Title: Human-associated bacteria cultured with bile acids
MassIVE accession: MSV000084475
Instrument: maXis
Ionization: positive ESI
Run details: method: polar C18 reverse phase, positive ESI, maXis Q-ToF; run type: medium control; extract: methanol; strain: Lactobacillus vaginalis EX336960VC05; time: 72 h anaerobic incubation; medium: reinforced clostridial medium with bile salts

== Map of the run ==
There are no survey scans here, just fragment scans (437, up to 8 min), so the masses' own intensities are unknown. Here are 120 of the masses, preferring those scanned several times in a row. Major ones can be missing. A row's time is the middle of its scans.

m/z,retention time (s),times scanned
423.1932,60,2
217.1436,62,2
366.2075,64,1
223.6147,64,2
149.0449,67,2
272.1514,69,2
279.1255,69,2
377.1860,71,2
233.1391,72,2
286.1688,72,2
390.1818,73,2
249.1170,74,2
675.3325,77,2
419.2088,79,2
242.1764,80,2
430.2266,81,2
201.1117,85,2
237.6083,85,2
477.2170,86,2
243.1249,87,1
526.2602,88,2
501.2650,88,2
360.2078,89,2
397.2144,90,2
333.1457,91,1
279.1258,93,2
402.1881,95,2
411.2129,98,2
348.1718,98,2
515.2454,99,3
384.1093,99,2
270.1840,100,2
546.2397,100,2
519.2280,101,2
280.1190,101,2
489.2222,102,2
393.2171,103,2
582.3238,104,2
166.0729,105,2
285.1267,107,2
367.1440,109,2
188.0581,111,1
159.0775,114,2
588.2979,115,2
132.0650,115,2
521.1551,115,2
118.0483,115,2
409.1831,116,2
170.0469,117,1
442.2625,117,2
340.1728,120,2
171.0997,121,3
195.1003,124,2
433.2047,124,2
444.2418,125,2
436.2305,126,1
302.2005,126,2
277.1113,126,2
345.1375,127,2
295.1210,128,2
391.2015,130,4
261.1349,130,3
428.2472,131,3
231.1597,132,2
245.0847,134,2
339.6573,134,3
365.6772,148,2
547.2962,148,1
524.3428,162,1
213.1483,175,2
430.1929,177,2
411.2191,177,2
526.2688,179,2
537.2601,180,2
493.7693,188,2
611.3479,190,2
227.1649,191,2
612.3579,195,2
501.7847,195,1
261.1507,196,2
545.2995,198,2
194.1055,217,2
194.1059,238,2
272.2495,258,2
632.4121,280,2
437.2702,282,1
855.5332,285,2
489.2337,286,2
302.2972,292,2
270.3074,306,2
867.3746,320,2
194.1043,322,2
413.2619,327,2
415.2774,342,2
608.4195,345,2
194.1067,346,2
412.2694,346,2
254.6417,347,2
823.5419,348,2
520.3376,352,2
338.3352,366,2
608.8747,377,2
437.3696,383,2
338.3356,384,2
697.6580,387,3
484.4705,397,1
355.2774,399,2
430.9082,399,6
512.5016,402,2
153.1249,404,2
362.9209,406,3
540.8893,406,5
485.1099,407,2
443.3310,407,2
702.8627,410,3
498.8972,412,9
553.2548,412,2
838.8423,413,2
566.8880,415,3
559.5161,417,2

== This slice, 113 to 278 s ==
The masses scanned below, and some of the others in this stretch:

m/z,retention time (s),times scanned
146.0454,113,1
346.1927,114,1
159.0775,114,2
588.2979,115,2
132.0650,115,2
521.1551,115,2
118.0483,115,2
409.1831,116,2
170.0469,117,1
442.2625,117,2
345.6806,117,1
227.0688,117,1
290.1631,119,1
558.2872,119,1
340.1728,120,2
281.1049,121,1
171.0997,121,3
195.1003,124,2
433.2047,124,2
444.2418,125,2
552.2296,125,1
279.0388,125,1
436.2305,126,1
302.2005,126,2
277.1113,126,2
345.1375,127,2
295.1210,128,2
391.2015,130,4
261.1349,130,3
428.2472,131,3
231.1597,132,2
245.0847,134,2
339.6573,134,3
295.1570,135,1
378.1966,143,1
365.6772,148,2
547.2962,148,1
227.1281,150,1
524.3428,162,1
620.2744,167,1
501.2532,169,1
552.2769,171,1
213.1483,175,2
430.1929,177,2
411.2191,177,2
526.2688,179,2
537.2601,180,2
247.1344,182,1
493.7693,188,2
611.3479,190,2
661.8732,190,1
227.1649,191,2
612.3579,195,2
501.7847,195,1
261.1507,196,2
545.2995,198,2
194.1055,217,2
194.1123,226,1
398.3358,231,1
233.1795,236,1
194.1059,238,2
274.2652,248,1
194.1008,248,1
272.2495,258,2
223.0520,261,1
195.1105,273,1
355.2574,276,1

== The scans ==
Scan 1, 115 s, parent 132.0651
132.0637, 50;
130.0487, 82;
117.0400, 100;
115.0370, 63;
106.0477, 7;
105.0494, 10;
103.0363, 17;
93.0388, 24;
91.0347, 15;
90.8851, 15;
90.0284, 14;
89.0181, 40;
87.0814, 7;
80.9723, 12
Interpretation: Unknown.

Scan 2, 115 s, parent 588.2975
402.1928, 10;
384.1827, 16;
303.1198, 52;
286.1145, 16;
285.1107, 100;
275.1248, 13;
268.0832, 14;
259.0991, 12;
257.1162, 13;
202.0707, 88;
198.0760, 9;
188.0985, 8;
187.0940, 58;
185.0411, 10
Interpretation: Ion formula probably C24H42N7O10+. This scan alone may not settle the call.
Fragment ions:
268.0832: C13H10N5O2+
257.1162: C16H17O3+
202.0707: C8H12NO5+
198.0760: C9H12NO4+

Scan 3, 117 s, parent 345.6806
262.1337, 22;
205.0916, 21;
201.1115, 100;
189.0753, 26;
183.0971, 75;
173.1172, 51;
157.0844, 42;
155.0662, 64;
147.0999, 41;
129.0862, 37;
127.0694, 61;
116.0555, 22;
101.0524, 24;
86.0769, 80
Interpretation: Not annotated.

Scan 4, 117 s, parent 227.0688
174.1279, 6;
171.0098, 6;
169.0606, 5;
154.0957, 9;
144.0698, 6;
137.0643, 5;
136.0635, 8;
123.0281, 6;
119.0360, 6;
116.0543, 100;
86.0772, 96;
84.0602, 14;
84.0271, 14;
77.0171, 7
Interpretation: Unassigned.

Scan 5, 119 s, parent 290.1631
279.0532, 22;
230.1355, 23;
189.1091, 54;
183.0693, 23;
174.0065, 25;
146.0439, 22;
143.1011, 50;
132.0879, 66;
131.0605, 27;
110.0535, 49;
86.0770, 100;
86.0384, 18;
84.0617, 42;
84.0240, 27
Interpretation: Fragments with one fitting formula: 131.0605 C8H7N2+.

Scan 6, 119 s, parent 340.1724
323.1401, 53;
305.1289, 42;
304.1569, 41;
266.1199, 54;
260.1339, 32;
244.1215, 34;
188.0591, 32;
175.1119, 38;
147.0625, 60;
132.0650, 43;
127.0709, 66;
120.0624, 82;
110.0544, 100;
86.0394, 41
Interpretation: Fragments with one fitting formula: 132.0650 C5H10NO3+.

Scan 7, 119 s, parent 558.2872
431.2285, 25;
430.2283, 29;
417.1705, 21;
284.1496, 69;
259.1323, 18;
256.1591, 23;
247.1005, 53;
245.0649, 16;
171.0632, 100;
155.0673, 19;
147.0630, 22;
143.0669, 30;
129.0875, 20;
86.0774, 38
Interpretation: C23H40N7O9+; most likely C23H39N7O9 as [M+H]+. No structure assigned. This scan alone may not settle the call.
Fragment ions:
430.2283: C18H32N5O7+ (loss of C5H8N2O2)
417.1705: C15H25N6O8+ (loss of C8H15NO)
259.1323: C16H19O3+
245.0649: C10H13O7+

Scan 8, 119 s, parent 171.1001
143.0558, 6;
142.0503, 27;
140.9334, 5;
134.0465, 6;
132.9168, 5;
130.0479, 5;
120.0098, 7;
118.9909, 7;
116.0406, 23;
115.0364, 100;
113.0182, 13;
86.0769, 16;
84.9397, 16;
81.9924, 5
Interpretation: Ion formula probably C7H16NaO3+.
Fragment ions:
115.0364: C3H8NaO3+ (loss of C4H8)
Candidates for C7H16O3 [M+Na]+, with the chance of each:
3-[(2-methylpropan-2-yl)oxy]propane-1,2-diol, CC(C)(C)OCC(O)CO: 0.29
2-[(2-methylpropan-2-yl)oxy]propane-1,3-diol, CC(C)(C)OC(CO)CO: 0.06
none of these: 0.65

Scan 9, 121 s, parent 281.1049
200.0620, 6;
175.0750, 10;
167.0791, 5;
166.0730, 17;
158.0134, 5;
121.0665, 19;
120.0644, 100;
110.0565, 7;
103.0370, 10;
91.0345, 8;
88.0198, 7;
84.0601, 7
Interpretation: Reads as magnesium adduct ion (MgC11H19N3O2S+).

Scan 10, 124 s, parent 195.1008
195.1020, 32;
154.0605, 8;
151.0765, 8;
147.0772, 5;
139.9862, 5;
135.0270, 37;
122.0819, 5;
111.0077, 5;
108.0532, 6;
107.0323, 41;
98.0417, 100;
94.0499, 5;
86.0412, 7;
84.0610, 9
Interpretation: Ion formula probably C11H15O3+. This scan alone may not settle the call. Much of the strong signal is not assigned to this ion.

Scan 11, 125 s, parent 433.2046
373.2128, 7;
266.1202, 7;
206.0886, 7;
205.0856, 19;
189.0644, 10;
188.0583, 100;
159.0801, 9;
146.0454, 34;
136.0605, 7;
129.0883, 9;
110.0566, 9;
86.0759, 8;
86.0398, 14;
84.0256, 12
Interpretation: Ion formula probably C22H27F2N4O3+.
Fragment ions:
266.1202: C14H17FNO3+ (loss of C8H10FN3)
205.0856: C12H13O3+
159.0801: C11H11O+
86.0398: C4H5FN+
84.0256: CH4F2NO+
Candidates for C22H26F2N4O3 [M+H]+, with the chance of each:
Cc1cc(OCc2c(F)cccc2F)c2nc(C)c(C(=O)NCC(C)(N)C(C)O)n2c1 (in silico): 0.05
CCC(C)(N)CNC(=O)c1c(C)nc2c(OCc3c(F)ccc(O)c3F)cc(C)cn12 (in silico): 0.03
CCC(N)(CO)CNC(=O)c1c(C)nc2c(OCc3c(F)cccc3F)cc(C)cn12 (in silico): 0.03
none of these: 0.89

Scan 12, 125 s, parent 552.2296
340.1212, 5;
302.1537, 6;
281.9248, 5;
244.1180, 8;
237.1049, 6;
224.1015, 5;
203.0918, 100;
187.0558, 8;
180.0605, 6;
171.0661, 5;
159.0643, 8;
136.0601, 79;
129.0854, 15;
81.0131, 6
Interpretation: C24H34N5O10+; most likely C24H33N5O10 as [M+H]+. No structure assigned. Likely class: Polypeptides. This scan alone may not settle the call.
Fragment ions:
302.1537: C21H20NO+
187.0558: C3H11N2O7+
180.0605: C4H10N3O5+
159.0643: C7H11O4+
136.0601: C4H10NO4+
Candidates for C24H33N5O10 [M+H]+, with the chance of each:
CC(NC(=O)C(N)CC(=O)O)C(=O)NC(Cc1ccc(O)cc1)C(=O)N1CCCC1C(=O)NC(CO)C(=O)O: 0.44
none of these: 0.56

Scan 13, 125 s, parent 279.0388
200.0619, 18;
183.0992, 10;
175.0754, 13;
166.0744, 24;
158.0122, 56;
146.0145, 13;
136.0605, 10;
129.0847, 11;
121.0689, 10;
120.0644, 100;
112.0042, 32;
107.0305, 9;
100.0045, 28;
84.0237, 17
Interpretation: Unassigned.

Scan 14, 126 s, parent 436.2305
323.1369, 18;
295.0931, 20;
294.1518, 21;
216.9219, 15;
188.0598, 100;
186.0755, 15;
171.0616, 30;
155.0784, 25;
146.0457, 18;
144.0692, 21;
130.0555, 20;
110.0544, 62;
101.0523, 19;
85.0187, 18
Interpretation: No confident match or formula.

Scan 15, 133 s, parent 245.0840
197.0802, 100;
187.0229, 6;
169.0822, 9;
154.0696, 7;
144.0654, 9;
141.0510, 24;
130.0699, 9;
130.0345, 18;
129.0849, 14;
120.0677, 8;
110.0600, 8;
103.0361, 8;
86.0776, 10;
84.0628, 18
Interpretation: Neutral losses: CH4S to 197.0802.

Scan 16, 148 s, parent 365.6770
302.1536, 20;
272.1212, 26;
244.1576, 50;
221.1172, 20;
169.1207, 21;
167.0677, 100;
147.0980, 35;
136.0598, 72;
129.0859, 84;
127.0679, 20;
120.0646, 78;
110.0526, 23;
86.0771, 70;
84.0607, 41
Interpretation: Fragments with one fitting formula: 120.0646 C4H10NO3+.

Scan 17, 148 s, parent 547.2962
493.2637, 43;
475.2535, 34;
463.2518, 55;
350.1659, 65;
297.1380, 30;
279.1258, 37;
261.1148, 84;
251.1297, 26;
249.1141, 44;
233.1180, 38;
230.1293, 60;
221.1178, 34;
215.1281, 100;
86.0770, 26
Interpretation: Ion formula probably C27H40N5O7+. What was isolated is the M+1 isotope of that ion.

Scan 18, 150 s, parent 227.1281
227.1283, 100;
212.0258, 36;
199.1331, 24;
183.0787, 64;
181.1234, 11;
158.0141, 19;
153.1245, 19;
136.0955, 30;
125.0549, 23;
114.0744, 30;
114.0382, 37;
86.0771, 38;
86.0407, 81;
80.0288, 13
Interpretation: Neutral losses: CO to 199.1331, CH2O2 to 181.1234.

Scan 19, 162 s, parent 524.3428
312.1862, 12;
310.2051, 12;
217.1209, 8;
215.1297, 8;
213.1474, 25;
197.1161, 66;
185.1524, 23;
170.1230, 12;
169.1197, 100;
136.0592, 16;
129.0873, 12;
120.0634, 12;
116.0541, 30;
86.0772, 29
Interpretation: The ion is C26H46N5O6+. This scan alone may not settle the call.

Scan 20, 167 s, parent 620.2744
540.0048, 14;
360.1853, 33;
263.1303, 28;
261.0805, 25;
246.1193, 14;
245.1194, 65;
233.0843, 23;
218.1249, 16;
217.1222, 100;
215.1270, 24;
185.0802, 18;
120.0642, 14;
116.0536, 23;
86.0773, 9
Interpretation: C29H42N5O8S+; most likely C29H41N5O8S as [M+H]+. No structure assigned. This scan alone may not settle the call.
Fragment ions:
246.1193: C8H16N5O4+
217.1222: C14H17O2+
215.1270: C11H19O4+
185.0802: C9H13O4+
116.0536: C5H10NS+
Candidates for C29H41N5O8S [M+H]+, with the chance of each:
CSCCC(NC(=O)C(N)CCC(=O)O)C(=O)N1CCCC1C(=O)NC(Cc1ccccc1)C(=O)N1CCCC1C(=O)O (in silico): 0.10
none of these: 0.90

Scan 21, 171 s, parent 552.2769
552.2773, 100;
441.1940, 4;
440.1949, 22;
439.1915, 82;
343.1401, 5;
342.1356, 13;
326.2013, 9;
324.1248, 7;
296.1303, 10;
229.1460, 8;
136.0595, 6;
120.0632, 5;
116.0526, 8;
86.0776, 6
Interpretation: Ion formula probably C27H39N5NaO6+. This scan alone may not settle the call.

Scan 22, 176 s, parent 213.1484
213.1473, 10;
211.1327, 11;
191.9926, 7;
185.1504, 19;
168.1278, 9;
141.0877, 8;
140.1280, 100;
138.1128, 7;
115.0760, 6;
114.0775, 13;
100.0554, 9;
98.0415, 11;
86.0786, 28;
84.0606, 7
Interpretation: Fragments with one fitting formula: 115.0760 C6H11O2+.

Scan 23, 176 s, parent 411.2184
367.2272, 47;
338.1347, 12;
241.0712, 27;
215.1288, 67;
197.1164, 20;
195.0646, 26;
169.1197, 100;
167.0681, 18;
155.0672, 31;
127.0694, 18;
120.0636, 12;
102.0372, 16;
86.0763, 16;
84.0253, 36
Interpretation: Ion formula probably C23H28FN4O2+. This scan alone may not settle the call.

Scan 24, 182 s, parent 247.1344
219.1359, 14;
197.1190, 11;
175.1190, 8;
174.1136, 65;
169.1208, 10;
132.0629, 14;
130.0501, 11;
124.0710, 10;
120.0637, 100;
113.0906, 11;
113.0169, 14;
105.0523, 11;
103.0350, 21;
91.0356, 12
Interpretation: Not annotated.

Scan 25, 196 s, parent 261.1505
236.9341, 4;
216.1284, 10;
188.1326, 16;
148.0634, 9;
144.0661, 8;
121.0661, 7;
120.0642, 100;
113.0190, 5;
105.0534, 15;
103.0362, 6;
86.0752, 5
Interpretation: Neutral losses: CH3NO to 216.1284.

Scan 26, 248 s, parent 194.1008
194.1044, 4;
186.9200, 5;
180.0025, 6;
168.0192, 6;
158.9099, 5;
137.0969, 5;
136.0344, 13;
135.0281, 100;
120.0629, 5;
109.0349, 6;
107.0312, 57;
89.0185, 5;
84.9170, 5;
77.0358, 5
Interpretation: Neutral losses: C3H9N to 135.0281.

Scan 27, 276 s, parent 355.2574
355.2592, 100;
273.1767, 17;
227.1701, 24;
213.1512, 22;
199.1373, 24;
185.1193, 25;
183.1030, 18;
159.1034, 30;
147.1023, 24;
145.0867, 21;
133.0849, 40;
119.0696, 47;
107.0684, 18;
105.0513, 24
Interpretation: Fragments with one fitting formula: 147.1023 C7H15O3+, 145.0867 C7H13O3+, 119.0696 C5H11O3+. Ranked ion formulas (unconfirmed): C19H35N2O4+ 0.41.

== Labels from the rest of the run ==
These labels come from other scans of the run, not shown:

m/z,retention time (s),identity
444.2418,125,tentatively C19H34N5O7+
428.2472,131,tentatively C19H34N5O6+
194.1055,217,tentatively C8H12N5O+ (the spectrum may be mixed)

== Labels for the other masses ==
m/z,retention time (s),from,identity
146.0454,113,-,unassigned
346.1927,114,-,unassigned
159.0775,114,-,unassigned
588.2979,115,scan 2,tentatively C24H42N7O10+
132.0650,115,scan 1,unassigned
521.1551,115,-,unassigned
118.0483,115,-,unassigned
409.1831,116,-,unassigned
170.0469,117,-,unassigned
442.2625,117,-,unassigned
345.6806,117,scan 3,unassigned
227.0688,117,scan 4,unassigned
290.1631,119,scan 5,unassigned
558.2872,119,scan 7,probably C23H39N7O9 [M+H]+
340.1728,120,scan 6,unassigned
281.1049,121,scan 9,probably a magnesium adduct ion
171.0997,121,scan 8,tentatively C7H16NaO3+
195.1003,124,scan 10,tentatively C11H15O3+ (the spectrum may be mixed)
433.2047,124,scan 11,tentatively C22H27F2N4O3+
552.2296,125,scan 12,probably C24H33N5O10 [M+H]+
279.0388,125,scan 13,unassigned
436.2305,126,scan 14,unassigned
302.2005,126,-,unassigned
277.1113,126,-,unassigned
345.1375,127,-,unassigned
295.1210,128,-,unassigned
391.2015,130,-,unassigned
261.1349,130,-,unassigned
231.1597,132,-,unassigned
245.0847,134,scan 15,unassigned
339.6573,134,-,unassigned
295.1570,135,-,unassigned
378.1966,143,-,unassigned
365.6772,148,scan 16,unassigned
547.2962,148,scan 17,perhaps an isotope peak of C27H40N5O7+
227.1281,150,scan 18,unassigned
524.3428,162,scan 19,probably C26H46N5O6+
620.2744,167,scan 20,probably C29H41N5O8S [M+H]+
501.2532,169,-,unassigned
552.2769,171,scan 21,tentatively C27H39N5NaO6+
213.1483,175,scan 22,unassigned
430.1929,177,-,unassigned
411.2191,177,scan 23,tentatively C23H28FN4O2+
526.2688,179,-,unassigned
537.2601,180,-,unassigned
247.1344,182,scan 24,unassigned
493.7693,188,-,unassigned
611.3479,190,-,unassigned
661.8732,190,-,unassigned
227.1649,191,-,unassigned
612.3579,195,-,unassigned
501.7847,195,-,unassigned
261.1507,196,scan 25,unassigned
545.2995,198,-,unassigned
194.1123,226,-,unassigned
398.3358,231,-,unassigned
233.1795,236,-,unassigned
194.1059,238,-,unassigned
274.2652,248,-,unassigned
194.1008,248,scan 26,unassigned
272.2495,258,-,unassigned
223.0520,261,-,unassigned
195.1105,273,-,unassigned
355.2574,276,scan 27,unassigned